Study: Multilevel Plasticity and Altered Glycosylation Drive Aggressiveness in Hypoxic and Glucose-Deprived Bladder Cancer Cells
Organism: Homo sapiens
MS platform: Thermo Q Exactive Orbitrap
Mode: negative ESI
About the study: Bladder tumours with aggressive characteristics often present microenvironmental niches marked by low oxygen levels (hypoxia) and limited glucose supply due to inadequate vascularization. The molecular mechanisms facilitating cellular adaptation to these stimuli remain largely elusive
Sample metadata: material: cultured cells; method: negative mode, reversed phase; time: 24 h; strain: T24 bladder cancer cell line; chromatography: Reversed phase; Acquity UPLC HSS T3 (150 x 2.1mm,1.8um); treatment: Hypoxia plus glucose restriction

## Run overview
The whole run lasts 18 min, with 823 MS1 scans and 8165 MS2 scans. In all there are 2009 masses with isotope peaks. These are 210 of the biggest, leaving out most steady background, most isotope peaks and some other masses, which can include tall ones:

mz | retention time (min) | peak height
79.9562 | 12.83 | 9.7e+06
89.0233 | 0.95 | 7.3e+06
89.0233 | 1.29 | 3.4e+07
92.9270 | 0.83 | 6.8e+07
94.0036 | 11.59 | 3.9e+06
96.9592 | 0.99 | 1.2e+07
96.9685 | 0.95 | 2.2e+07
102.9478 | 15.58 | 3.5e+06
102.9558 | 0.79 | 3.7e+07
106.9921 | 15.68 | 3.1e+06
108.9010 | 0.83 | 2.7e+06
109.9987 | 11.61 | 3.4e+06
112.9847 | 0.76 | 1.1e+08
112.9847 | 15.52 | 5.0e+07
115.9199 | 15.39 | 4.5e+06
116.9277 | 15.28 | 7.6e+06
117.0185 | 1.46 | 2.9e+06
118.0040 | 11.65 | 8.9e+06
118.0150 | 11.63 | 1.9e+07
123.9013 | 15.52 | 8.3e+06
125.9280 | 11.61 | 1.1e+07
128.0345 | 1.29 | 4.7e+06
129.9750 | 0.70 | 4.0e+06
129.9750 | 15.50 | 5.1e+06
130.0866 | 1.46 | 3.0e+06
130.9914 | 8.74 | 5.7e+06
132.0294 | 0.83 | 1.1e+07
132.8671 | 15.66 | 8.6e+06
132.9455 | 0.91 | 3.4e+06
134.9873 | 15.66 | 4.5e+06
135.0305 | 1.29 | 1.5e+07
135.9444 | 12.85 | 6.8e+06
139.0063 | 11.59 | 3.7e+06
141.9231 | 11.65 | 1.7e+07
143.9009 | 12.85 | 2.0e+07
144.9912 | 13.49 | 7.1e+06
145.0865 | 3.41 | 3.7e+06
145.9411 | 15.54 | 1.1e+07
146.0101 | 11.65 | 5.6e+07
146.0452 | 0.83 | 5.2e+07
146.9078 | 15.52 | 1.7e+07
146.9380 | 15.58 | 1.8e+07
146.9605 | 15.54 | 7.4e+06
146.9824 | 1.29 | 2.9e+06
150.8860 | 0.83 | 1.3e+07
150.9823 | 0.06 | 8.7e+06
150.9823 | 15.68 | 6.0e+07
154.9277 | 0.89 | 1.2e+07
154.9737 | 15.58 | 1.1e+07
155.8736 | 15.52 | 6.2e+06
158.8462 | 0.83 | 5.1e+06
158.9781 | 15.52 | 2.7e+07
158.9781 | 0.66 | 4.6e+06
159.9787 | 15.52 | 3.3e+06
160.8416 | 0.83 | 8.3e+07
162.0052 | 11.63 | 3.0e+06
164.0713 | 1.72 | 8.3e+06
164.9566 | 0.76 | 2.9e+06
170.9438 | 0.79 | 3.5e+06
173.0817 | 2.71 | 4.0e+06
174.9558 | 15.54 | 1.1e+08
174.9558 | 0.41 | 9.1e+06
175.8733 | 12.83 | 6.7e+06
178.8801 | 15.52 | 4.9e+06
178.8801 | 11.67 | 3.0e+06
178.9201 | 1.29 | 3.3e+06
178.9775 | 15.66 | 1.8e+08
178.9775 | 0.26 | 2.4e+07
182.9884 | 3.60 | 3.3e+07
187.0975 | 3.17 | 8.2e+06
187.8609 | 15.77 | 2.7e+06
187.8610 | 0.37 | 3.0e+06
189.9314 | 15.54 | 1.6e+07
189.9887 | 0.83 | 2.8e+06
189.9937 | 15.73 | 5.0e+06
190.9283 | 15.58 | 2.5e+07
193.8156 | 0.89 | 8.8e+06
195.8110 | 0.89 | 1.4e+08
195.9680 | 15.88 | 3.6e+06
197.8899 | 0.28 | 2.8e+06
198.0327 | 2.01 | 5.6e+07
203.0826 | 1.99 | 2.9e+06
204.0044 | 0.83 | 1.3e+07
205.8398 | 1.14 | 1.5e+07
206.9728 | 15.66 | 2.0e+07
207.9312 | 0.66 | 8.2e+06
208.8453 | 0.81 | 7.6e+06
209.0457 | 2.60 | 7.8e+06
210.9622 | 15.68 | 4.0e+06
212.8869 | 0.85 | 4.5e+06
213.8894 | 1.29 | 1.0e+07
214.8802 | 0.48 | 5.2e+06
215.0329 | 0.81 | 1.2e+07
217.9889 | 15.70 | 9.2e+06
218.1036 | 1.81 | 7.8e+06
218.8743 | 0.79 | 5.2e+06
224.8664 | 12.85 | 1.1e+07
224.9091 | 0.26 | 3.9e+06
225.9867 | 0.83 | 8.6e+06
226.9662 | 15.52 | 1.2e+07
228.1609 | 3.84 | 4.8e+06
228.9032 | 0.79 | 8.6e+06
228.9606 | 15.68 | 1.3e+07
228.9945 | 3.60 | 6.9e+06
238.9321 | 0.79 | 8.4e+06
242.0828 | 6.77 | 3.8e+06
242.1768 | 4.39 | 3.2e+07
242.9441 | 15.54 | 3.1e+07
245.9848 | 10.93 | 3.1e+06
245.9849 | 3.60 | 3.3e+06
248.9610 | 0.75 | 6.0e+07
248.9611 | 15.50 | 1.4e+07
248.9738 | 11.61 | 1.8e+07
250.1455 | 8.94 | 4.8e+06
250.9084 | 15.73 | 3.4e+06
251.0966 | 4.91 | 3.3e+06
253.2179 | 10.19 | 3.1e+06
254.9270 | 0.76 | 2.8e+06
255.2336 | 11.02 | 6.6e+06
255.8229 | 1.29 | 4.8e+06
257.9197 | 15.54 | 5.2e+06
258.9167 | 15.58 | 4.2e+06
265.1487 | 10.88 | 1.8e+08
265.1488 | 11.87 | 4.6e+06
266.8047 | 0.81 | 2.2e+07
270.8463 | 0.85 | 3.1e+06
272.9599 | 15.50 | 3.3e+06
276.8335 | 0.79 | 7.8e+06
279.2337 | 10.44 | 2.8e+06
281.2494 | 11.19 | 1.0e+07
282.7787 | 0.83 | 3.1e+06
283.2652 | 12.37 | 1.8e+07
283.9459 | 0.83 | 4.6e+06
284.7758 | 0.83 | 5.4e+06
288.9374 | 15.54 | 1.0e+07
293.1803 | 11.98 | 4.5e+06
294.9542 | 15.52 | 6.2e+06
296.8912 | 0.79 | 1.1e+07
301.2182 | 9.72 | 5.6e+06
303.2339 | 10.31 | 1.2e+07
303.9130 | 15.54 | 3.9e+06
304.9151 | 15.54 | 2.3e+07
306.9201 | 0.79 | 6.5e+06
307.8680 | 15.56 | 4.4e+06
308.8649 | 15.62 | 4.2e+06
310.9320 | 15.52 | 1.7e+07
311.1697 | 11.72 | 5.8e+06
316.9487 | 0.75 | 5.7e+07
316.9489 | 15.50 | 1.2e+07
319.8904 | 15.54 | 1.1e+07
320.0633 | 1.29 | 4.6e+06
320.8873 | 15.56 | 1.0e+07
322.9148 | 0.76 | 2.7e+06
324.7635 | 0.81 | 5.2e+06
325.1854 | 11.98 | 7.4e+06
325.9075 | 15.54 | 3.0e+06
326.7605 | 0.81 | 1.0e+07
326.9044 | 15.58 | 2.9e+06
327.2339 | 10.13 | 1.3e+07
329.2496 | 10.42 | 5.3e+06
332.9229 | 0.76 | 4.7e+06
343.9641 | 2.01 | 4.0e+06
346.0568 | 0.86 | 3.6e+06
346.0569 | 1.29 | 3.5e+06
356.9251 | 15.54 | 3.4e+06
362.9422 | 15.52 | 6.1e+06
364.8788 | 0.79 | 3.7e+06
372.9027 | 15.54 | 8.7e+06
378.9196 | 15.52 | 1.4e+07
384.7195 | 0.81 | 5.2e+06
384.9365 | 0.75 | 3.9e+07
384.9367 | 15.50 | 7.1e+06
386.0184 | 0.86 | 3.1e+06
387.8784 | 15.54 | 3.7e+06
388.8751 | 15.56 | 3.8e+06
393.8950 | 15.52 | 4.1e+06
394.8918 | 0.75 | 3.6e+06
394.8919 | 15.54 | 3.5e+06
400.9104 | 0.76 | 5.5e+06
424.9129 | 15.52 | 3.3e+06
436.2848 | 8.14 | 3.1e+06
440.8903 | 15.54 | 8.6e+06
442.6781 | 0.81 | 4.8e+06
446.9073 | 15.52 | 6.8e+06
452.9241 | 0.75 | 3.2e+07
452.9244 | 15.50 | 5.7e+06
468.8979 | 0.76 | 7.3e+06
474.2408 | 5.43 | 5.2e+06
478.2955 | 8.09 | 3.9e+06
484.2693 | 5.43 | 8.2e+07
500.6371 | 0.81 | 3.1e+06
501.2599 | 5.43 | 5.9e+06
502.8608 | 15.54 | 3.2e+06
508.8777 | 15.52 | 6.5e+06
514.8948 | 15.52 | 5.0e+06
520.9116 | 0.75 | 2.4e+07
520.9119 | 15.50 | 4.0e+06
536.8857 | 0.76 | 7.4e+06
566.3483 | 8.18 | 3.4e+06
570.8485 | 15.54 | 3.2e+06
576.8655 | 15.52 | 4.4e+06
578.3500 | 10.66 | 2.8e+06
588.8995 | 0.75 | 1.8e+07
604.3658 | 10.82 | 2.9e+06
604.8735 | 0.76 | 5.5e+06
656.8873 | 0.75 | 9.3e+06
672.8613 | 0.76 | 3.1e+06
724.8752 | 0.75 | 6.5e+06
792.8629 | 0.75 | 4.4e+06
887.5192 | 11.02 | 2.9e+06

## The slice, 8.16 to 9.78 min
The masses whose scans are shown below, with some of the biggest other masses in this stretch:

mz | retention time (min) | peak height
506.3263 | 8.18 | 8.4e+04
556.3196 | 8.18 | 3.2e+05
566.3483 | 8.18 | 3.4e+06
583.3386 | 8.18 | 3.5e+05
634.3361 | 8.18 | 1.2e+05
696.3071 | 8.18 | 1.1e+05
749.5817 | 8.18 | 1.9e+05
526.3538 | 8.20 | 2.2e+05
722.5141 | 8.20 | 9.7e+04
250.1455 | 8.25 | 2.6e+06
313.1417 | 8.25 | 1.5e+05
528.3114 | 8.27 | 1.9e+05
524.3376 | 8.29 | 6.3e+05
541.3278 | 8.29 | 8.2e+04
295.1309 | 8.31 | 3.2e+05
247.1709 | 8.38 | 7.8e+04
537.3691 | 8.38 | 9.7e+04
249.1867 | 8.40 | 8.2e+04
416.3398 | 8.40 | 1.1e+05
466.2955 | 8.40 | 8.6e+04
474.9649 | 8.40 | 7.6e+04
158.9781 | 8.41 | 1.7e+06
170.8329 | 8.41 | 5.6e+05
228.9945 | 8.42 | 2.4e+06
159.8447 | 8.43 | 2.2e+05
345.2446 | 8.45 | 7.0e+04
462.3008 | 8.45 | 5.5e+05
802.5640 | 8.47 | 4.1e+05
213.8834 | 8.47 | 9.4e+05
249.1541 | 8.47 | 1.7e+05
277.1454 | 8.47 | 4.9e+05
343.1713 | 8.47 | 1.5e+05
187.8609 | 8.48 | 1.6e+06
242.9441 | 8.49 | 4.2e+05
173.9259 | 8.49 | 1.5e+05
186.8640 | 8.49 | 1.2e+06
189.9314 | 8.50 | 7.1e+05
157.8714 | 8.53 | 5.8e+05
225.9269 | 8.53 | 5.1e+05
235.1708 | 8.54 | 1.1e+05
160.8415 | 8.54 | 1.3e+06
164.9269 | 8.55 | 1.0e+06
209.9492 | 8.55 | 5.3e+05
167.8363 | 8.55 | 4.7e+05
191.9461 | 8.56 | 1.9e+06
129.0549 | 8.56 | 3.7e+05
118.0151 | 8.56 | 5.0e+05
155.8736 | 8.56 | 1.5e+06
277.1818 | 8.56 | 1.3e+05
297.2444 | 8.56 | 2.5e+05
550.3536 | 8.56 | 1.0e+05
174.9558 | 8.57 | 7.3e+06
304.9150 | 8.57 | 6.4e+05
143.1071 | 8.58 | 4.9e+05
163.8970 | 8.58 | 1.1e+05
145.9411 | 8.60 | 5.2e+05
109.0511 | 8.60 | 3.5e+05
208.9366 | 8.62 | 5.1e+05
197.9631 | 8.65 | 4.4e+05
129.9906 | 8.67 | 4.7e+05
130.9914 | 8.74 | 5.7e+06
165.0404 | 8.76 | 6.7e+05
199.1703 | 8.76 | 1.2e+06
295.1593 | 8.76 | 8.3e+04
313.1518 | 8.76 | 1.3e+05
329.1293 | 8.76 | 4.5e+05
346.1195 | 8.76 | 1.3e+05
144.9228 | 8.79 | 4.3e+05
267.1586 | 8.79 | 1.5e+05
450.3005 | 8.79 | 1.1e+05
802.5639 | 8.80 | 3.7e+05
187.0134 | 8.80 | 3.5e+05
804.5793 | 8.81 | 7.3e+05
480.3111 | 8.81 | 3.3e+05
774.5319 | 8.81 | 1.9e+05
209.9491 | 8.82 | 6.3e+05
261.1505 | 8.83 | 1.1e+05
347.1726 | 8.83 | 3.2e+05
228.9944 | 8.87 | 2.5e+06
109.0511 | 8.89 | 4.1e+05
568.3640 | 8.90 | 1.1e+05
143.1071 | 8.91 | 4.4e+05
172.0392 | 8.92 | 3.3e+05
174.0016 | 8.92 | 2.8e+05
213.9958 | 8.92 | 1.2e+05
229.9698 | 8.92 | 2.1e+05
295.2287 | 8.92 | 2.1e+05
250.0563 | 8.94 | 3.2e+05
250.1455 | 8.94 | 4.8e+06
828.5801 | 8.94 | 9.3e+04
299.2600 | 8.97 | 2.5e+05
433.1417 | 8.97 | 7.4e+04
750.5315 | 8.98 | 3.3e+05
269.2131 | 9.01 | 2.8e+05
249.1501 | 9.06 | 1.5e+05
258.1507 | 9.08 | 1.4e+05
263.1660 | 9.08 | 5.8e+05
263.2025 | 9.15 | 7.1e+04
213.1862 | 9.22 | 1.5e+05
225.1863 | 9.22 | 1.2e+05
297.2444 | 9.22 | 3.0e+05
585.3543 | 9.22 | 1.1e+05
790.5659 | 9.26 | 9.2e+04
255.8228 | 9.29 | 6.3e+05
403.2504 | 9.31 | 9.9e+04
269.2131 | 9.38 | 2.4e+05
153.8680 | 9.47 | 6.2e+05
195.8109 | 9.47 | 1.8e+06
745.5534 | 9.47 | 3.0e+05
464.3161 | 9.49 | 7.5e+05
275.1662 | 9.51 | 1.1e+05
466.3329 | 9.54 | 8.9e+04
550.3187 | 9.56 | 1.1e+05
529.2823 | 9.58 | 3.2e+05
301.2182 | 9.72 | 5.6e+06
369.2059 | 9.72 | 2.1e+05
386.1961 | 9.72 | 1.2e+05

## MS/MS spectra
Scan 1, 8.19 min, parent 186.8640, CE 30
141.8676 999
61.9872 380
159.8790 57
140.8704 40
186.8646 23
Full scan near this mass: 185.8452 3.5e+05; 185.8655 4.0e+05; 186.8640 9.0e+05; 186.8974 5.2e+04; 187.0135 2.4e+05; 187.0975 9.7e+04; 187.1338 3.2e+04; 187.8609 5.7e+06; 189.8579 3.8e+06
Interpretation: Reads as inorganic or metal-containing ion.

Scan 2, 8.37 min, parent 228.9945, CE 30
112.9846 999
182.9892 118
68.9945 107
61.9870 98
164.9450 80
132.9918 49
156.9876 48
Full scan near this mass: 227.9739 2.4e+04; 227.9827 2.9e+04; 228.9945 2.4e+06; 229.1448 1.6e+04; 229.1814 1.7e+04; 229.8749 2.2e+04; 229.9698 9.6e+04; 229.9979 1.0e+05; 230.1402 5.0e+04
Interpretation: Ion formula C4H3F6O4-; adduct and structure open. This scan alone may not settle the call.

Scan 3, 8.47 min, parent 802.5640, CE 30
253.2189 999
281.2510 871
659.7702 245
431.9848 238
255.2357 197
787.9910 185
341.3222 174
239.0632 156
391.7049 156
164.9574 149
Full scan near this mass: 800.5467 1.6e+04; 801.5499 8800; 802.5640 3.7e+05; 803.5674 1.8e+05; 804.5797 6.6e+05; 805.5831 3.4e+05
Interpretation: Ion C43H81NO10P-, likely [M+HCOO]- of C42H80NO8P; structure open. This scan alone may not settle the call.
Peak formulas, by exact mass:
- m/z 253.2189 C16H29O2-
- m/z 281.2510 C18H33O2-
- m/z 341.3222 C25H41-

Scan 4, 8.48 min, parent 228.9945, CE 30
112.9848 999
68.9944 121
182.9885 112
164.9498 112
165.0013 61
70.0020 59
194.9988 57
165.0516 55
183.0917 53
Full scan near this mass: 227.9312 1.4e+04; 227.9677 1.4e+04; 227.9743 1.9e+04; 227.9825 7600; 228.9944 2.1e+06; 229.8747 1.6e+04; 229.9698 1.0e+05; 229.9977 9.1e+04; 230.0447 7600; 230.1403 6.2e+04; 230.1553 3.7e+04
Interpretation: Ion formula C4H3F6O4-; adduct and structure open. This scan alone may not settle the call.

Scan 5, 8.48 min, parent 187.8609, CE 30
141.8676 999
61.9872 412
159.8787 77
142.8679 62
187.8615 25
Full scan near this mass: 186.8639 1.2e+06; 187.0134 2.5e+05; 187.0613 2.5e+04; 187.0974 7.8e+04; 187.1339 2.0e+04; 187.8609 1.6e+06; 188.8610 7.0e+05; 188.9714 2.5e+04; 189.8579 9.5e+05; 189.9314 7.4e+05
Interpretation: Reads as inorganic or metal-containing ion. This scan alone may not settle the call.

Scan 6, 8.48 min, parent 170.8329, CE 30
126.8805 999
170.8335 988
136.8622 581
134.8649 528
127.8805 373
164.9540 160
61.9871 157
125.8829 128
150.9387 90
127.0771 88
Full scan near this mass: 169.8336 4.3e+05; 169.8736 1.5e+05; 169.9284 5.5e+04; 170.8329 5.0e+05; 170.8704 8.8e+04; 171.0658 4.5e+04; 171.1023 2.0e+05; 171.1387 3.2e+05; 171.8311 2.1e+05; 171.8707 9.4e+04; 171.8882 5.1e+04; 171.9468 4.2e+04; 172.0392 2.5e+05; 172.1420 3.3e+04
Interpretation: Reads as inorganic or metal-containing ion. The spectrum may be mixed.

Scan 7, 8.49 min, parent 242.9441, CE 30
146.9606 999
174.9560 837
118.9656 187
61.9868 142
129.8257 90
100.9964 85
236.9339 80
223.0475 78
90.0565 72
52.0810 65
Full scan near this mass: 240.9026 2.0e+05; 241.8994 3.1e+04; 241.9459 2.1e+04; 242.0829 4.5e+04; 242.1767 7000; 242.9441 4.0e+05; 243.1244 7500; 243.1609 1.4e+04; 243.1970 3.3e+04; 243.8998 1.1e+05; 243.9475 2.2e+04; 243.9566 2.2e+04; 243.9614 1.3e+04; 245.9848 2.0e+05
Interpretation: Reads as inorganic or metal-containing ion. This scan alone may not settle the call.

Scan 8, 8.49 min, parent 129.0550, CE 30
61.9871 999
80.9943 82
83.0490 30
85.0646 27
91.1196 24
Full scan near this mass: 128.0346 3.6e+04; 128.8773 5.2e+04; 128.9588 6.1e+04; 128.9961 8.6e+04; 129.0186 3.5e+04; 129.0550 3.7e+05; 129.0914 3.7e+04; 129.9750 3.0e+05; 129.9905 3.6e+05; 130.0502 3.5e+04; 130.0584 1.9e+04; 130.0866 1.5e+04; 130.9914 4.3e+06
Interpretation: Tentative composition C6H9O3-. Some main peaks are unassigned, so the spectrum may be mixed.

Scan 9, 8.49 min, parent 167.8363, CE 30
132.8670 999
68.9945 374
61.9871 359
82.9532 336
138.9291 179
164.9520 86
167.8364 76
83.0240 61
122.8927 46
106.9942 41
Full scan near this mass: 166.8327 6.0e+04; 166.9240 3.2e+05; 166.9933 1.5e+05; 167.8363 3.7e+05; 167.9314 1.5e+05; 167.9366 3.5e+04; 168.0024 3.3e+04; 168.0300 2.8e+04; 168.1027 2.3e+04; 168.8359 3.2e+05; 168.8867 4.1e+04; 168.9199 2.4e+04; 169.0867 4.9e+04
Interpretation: Reads as inorganic or metal-containing ion.

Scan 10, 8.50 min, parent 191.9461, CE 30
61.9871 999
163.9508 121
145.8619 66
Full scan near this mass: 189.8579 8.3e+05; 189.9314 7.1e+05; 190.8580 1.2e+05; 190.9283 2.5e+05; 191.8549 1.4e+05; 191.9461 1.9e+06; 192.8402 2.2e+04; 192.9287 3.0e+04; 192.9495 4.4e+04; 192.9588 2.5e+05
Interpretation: Reads as inorganic or metal-containing ion.

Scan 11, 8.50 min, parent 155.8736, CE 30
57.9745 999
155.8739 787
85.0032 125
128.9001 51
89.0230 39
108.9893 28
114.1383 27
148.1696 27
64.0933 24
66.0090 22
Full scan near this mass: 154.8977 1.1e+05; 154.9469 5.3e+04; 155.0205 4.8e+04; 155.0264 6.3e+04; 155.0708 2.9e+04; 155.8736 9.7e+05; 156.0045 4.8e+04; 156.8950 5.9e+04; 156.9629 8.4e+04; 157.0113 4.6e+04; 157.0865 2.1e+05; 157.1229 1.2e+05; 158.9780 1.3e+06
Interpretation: Reads as inorganic or metal-containing ion.

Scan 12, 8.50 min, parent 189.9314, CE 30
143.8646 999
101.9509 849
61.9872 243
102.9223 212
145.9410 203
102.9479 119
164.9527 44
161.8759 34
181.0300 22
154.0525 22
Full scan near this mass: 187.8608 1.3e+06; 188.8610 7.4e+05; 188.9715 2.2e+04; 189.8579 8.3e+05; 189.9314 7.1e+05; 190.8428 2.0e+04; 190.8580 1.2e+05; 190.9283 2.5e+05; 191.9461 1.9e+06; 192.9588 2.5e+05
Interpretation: Reads as inorganic or metal-containing ion. The spectrum may be mixed.

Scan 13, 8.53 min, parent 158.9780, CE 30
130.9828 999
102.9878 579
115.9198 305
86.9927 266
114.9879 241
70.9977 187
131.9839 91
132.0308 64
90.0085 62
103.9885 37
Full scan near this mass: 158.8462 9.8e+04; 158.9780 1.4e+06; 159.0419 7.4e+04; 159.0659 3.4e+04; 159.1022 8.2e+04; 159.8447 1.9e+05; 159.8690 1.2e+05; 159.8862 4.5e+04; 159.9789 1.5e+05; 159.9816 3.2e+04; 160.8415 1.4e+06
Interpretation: Precursor loses CO to 130.9828, CO2 to 114.9879.

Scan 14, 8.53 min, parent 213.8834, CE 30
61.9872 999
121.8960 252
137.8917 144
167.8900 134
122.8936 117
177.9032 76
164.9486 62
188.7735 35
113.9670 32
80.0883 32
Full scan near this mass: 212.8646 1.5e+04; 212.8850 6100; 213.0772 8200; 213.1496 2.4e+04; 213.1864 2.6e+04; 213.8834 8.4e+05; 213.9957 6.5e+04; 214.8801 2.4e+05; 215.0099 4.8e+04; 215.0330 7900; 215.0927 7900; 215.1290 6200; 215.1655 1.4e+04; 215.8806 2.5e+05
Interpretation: Reads as inorganic or metal-containing ion.

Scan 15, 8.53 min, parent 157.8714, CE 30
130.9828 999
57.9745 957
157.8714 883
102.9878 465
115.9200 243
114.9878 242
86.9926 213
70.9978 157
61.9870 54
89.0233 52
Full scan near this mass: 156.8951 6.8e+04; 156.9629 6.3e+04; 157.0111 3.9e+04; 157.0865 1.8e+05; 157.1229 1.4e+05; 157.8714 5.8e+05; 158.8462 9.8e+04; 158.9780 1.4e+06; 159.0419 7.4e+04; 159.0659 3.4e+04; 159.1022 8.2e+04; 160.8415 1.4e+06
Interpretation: Reads as inorganic or metal-containing ion.

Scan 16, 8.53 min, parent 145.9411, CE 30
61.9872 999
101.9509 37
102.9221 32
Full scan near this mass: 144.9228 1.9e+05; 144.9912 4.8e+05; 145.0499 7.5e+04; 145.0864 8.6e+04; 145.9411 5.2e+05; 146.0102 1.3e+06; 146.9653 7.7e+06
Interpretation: Reads as inorganic or metal-containing ion. The spectrum may be mixed.

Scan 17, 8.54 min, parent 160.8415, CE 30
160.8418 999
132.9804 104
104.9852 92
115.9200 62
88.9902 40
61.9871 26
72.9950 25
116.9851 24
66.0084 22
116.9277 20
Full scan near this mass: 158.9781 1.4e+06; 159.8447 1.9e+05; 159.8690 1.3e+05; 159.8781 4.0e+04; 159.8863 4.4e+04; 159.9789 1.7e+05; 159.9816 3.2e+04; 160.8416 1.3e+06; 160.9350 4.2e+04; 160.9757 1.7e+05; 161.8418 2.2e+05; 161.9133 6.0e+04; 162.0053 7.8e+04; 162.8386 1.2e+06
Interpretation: Reads as inorganic or metal-containing ion.

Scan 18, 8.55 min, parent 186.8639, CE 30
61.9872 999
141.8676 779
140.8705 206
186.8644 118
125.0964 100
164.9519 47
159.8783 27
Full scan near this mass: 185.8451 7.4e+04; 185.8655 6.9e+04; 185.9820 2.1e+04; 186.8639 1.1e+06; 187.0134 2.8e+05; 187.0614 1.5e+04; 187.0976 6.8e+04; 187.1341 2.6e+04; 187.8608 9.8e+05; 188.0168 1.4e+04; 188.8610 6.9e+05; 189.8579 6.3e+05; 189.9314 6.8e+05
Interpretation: Reads as inorganic or metal-containing ion.

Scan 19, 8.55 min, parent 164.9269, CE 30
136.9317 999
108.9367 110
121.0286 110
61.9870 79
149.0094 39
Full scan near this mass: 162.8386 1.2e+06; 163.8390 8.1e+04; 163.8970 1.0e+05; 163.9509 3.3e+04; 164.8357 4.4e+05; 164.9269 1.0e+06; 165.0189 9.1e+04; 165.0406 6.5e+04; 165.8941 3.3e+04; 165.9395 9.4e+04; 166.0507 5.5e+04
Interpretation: Reads as inorganic or metal-containing ion.

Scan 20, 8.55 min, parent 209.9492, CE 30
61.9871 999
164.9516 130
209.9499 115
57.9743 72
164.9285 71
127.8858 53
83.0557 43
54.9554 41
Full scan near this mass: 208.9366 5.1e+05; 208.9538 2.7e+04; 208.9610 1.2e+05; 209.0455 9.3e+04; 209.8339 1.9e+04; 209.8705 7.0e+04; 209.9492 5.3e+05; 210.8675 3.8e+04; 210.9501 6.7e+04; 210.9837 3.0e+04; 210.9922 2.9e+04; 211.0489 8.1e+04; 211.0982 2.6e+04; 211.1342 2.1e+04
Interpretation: Reads as inorganic or metal-containing ion. This scan alone may not settle the call.

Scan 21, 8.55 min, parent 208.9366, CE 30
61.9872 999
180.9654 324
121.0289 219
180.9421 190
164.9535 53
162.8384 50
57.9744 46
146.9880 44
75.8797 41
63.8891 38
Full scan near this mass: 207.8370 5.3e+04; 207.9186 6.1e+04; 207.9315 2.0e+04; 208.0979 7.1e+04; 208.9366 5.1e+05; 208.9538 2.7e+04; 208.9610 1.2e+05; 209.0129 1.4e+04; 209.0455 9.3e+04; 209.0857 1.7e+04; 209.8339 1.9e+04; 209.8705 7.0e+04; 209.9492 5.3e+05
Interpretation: Reads as inorganic or metal-containing ion.

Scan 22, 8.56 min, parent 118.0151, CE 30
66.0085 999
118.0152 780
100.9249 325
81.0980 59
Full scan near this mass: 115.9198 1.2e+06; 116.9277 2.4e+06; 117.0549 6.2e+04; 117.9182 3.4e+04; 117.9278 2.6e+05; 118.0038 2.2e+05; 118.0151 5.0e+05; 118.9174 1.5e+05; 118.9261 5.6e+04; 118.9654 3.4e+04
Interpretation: Tentative composition C3H4NO4-. This scan alone may not settle the call. The spectrum may be mixed.

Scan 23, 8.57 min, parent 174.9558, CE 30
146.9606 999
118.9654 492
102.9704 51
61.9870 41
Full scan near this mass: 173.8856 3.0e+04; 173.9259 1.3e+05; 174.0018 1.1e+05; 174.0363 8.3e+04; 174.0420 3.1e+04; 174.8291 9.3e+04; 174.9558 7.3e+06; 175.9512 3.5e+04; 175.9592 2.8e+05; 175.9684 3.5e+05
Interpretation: Reads as inorganic or metal-containing ion.

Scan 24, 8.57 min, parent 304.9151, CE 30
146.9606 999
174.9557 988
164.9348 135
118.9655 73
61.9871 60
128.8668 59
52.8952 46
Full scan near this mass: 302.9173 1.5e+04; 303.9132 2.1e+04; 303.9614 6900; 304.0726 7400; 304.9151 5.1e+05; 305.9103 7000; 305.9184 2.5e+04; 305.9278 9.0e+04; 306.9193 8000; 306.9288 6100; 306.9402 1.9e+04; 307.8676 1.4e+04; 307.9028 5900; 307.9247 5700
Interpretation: Reads as inorganic or metal-containing ion.

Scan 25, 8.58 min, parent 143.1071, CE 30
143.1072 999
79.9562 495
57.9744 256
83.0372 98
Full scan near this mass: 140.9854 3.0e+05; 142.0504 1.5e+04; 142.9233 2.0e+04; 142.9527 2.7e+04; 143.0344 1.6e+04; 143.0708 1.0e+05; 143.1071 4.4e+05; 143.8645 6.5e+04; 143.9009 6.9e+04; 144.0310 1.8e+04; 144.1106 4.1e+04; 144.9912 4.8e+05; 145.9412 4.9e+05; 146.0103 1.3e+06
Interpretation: Reads as inorganic or metal-containing ion. This scan alone may not settle the call.

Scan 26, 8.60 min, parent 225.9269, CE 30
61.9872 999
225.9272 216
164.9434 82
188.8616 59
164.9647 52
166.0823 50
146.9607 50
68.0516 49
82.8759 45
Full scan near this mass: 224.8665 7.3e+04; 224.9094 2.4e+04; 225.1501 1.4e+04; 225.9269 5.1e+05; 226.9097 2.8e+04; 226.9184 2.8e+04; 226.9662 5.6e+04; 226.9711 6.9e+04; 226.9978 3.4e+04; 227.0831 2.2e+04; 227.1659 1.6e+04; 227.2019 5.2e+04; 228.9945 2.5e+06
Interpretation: Reads as inorganic or metal-containing ion. This scan alone may not settle the call.

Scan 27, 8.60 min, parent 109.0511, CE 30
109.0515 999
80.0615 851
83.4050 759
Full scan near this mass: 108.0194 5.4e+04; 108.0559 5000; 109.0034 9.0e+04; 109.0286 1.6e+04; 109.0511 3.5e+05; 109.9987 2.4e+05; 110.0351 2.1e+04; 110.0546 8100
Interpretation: Tentative composition C3H9O4-. This scan alone may not settle the call. Some main peaks are unassigned, so the spectrum may be mixed.

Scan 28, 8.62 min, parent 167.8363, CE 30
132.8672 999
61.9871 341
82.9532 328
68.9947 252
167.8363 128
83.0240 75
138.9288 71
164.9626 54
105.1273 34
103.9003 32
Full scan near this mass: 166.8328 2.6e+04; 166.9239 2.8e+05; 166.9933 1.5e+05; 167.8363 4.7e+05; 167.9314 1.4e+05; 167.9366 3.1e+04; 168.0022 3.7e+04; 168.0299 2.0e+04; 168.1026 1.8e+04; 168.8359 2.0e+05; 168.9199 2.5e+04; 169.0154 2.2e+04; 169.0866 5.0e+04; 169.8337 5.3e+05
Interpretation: Reads as inorganic or metal-containing ion.

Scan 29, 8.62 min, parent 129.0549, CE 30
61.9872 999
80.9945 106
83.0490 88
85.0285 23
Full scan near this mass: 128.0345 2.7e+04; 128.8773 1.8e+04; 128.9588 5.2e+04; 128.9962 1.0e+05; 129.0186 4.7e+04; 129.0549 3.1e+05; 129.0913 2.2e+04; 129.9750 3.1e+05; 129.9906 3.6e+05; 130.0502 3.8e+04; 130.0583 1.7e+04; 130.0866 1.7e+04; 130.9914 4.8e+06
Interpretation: Tentative composition C6H9O3-. Some main peaks are unassigned, so the spectrum may be mixed.

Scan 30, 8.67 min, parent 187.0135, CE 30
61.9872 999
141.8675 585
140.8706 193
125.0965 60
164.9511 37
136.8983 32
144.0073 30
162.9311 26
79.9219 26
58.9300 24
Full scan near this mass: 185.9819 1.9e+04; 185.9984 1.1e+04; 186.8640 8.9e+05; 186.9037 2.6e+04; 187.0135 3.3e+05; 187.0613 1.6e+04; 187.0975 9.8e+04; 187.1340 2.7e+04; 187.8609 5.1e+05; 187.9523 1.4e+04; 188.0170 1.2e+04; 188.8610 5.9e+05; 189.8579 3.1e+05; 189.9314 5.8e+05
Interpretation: Reads as inorganic or metal-containing ion. The spectrum may be mixed.

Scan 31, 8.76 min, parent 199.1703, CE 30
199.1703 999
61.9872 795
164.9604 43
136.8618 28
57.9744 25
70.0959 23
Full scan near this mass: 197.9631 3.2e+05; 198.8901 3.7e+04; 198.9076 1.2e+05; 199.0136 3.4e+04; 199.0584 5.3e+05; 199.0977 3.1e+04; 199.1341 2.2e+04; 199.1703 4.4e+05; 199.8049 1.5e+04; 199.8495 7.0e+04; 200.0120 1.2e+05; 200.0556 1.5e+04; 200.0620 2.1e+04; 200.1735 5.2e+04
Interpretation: Ion formula C12H23O2-; adduct and structure open. The spectrum may be mixed.

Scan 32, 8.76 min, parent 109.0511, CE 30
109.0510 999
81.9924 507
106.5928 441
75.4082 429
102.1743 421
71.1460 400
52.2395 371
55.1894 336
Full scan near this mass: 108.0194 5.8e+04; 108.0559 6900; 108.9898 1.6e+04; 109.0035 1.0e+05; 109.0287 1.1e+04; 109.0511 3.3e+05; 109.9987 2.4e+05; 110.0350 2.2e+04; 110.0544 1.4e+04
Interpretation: Tentative composition C3H9O4-. This scan alone may not settle the call. Some main peaks are unassigned, so the spectrum may be mixed.

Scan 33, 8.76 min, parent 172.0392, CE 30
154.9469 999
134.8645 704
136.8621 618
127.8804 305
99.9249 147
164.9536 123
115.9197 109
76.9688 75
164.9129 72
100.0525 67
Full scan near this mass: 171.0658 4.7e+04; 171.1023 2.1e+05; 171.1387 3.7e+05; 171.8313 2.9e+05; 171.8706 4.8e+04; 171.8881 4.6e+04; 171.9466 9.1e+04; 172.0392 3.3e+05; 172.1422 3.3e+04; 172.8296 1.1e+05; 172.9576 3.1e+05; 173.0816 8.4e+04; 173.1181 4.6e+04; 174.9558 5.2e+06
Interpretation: Reads as inorganic or metal-containing ion. The spectrum may be mixed.

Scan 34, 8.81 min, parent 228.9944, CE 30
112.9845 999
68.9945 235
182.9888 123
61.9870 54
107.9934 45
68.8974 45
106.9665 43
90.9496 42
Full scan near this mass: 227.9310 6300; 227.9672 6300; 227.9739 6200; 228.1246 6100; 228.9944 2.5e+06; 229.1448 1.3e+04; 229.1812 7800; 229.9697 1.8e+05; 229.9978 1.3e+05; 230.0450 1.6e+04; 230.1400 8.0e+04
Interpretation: Ion formula C4H3F6O4-; adduct and structure open. Another ion of the same compound would help confirm this.

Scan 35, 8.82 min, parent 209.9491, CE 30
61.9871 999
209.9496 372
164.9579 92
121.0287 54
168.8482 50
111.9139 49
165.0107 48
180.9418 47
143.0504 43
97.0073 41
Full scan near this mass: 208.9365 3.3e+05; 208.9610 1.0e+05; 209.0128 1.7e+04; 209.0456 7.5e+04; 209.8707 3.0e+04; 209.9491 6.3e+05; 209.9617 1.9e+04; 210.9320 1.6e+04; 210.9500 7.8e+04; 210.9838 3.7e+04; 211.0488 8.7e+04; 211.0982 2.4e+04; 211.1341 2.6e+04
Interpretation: Reads as inorganic or metal-containing ion. This scan alone may not settle the call.

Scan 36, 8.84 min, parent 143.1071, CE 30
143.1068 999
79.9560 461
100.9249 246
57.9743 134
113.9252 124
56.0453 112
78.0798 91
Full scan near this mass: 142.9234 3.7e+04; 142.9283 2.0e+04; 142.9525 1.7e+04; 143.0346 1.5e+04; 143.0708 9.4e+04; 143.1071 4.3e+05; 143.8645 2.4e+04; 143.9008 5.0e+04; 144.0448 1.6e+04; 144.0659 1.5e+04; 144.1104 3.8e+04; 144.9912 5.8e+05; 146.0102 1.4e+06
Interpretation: Reads as inorganic or metal-containing ion.

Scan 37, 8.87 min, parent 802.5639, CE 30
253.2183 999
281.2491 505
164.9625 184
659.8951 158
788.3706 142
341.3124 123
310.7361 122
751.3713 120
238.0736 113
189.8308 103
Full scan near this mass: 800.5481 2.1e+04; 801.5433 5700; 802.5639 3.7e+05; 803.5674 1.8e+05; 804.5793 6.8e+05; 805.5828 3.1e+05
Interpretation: Ion formula C43H81NO10P-; adduct and structure open. Class: Glycerophospholipids. This scan alone may not settle the call.
Peak formulas, by exact mass:
- m/z 238.0736 C11H12NO5-
- m/z 253.2183 C16H29O2-
- m/z 281.2491 C18H33O2-

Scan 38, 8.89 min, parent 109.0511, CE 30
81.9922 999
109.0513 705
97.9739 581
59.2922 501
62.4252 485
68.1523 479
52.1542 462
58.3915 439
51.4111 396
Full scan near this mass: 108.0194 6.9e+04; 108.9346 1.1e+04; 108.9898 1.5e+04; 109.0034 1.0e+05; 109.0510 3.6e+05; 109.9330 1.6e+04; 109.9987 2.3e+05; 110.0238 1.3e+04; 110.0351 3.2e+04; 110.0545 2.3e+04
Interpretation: Tentative composition C3H9O4-. This scan alone may not settle the call. Some main peaks are unassigned, so the spectrum may be mixed.

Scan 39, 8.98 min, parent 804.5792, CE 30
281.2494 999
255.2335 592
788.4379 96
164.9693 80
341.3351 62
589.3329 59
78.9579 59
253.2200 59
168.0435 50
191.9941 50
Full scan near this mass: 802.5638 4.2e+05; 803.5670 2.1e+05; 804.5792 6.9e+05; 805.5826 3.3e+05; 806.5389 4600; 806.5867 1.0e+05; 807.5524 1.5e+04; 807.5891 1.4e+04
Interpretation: Probably PC 34:1, C42H82NO8P, as [M+HCOO]-.
Peak formulas, by exact mass:
- m/z 168.0435 C4H11NO4P-
- m/z 255.2335 C16H31O2-
- m/z 281.2494 C18H33O2-

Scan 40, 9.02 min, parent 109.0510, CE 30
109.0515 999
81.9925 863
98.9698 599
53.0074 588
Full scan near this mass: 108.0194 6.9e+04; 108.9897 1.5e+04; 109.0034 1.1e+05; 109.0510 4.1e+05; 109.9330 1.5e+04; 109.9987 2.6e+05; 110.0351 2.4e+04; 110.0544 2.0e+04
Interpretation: Tentative composition C3H9O4-. This scan alone may not settle the call. Some main peaks are unassigned, so the spectrum may be mixed.

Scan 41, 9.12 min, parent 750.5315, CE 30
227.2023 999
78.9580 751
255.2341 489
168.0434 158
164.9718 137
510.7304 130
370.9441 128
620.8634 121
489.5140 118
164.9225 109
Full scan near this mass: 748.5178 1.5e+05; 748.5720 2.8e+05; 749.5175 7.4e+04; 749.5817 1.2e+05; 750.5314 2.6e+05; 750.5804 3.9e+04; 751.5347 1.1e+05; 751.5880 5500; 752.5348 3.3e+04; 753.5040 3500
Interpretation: Ion formula C39H77NO10P-; adduct and structure open. This scan alone may not settle the call.

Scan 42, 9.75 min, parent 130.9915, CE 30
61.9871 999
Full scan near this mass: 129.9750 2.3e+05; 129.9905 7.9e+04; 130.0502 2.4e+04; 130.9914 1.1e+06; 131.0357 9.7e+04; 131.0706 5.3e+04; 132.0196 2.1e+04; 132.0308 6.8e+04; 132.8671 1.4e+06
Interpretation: Reads as inorganic or metal-containing ion. This scan alone may not settle the call.

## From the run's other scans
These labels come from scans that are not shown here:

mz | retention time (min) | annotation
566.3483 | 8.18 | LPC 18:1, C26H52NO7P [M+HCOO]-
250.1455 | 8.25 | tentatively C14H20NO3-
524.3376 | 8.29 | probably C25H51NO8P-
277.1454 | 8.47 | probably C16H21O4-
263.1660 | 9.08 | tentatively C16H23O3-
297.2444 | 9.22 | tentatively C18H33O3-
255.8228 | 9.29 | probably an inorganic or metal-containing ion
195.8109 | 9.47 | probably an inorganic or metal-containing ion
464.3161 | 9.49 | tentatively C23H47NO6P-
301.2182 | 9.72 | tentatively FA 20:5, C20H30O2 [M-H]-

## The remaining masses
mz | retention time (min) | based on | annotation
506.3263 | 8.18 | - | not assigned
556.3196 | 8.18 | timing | probably [M+Cl]- of the molecule that gives 566.3483 (LPC 18:1)
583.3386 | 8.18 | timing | probably [M+NO3]- of the molecule that gives 566.3483 (LPC 18:1)
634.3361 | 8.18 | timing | probably [M+HCOO+HCOONa]- of the molecule that gives 566.3483 (LPC 18:1)
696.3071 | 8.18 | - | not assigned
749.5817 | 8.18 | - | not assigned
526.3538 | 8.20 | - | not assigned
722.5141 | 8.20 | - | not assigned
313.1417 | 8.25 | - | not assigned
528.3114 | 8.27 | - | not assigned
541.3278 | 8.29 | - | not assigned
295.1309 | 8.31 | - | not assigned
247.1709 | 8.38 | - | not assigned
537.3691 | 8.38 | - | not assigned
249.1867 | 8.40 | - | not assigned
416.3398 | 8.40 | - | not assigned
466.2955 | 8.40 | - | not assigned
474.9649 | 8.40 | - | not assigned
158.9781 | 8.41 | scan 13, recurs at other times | not assigned (perhaps background, or a peak's tail)
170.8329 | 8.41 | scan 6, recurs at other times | probably an inorganic or metal-containing ion (perhaps background, or a peak's tail)
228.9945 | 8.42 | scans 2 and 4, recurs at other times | probably C4H3F6O4- (perhaps background, or a peak's tail)
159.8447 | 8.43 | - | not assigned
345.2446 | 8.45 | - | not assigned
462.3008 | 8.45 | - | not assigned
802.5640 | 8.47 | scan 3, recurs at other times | probably C42H80NO8P [M+HCOO]- (perhaps background, or a peak's tail)
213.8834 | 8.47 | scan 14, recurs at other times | probably an inorganic or metal-containing ion (perhaps background, or a peak's tail)
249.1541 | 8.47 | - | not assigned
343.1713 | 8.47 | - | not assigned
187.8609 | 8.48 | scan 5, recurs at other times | probably an inorganic or metal-containing ion (perhaps background, or a peak's tail)
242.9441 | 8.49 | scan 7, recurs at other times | probably an inorganic or metal-containing ion (perhaps background, or a peak's tail)
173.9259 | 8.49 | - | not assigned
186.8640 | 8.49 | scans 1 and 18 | probably an inorganic or metal-containing ion
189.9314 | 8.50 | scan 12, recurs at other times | probably an inorganic or metal-containing ion (perhaps background, or a peak's tail)
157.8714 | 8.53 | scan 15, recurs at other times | probably an inorganic or metal-containing ion (perhaps background, or a peak's tail)
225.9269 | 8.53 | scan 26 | probably an inorganic or metal-containing ion
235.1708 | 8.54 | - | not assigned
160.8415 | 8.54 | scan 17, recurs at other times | probably an inorganic or metal-containing ion (perhaps background, or a peak's tail)
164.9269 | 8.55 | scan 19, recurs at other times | probably an inorganic or metal-containing ion (perhaps background, or a peak's tail)
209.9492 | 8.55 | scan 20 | probably an inorganic or metal-containing ion
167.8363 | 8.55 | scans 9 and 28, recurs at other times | probably an inorganic or metal-containing ion (perhaps background, or a peak's tail)
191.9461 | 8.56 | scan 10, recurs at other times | probably an inorganic or metal-containing ion (perhaps background, or a peak's tail)
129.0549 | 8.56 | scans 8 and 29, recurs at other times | tentatively C6H9O3- (the spectrum may be mixed) (perhaps background, or a peak's tail)
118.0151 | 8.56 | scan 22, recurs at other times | tentatively C3H4NO4- (the spectrum may be mixed) (perhaps background, or a peak's tail)
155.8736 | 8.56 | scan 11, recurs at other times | probably an inorganic or metal-containing ion (perhaps background, or a peak's tail)
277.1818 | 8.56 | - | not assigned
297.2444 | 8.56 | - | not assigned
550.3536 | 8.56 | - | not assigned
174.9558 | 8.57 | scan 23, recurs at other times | probably an inorganic or metal-containing ion (perhaps background, or a peak's tail)
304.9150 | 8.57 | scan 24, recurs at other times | probably an inorganic or metal-containing ion (perhaps background, or a peak's tail)
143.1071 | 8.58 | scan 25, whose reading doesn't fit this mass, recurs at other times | not assigned (perhaps background, or a peak's tail)
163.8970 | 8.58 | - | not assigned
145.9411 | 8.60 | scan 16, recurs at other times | probably an inorganic or metal-containing ion (perhaps background, or a peak's tail)
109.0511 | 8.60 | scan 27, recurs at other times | tentatively C3H9O4- (the spectrum may be mixed) (perhaps background, or a peak's tail)
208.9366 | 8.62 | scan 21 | probably an inorganic or metal-containing ion
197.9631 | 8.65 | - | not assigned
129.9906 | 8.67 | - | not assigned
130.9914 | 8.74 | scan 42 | probably an inorganic or metal-containing ion
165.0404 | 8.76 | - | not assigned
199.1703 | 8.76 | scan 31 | probably C12H23O2- (the spectrum may be mixed)
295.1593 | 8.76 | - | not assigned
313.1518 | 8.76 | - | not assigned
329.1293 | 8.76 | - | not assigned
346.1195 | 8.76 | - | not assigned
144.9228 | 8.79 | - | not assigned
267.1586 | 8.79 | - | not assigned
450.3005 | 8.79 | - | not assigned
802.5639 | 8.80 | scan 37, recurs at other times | probably C43H81NO10P- (perhaps background, or a peak's tail)
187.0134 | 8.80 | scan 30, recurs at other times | probably an inorganic or metal-containing ion (perhaps background, or a peak's tail)
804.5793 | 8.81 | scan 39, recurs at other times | likely PC 34:1, C42H82NO8P [M+HCOO]- (perhaps background, or a peak's tail)
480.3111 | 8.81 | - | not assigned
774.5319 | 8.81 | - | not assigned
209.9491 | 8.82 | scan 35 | probably an inorganic or metal-containing ion
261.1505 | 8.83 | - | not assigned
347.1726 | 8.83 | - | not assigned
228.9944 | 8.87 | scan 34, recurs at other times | probably C4H3F6O4- (perhaps background, or a peak's tail)
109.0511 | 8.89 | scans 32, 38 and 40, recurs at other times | tentatively C3H9O4- (the spectrum may be mixed) (perhaps background, or a peak's tail)
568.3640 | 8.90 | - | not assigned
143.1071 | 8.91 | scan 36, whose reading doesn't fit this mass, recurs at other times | not assigned (perhaps background, or a peak's tail)
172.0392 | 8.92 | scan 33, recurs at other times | probably an inorganic or metal-containing ion (perhaps background, or a peak's tail)
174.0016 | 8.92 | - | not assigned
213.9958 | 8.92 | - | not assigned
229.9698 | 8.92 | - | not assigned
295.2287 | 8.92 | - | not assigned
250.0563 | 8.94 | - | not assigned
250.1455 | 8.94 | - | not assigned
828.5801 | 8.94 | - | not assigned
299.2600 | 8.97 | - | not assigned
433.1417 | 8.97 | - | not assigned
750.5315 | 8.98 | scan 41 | probably C39H77NO10P-
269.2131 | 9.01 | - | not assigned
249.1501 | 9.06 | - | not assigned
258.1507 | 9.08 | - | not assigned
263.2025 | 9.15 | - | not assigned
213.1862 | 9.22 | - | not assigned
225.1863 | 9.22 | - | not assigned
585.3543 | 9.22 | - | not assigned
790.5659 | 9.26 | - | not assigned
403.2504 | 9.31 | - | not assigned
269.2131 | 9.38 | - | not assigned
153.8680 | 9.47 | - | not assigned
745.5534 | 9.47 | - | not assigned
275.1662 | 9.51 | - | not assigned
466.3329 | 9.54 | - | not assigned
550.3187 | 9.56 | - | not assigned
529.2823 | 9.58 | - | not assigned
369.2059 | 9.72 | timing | probably [M-H+HCOONa]- of the molecule that gives 301.2182 (tentatively FA 20:5)
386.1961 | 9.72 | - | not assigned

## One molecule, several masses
- At 8.18 min, 4 masses probably come from one molecule, LPC 18:1 (C26H52NO7P): 566.3483 [M+HCOO]-, 556.3196 [M+Cl]-, 583.3386 [M+NO3]- and 634.3361 [M+HCOO+HCOONa]-.
- At 9.72 min, 2 masses probably come from one molecule, tentatively FA 20:5 (C20H30O2): 301.2182 [M-H]- and 369.2059 [M-H+HCOONa]-.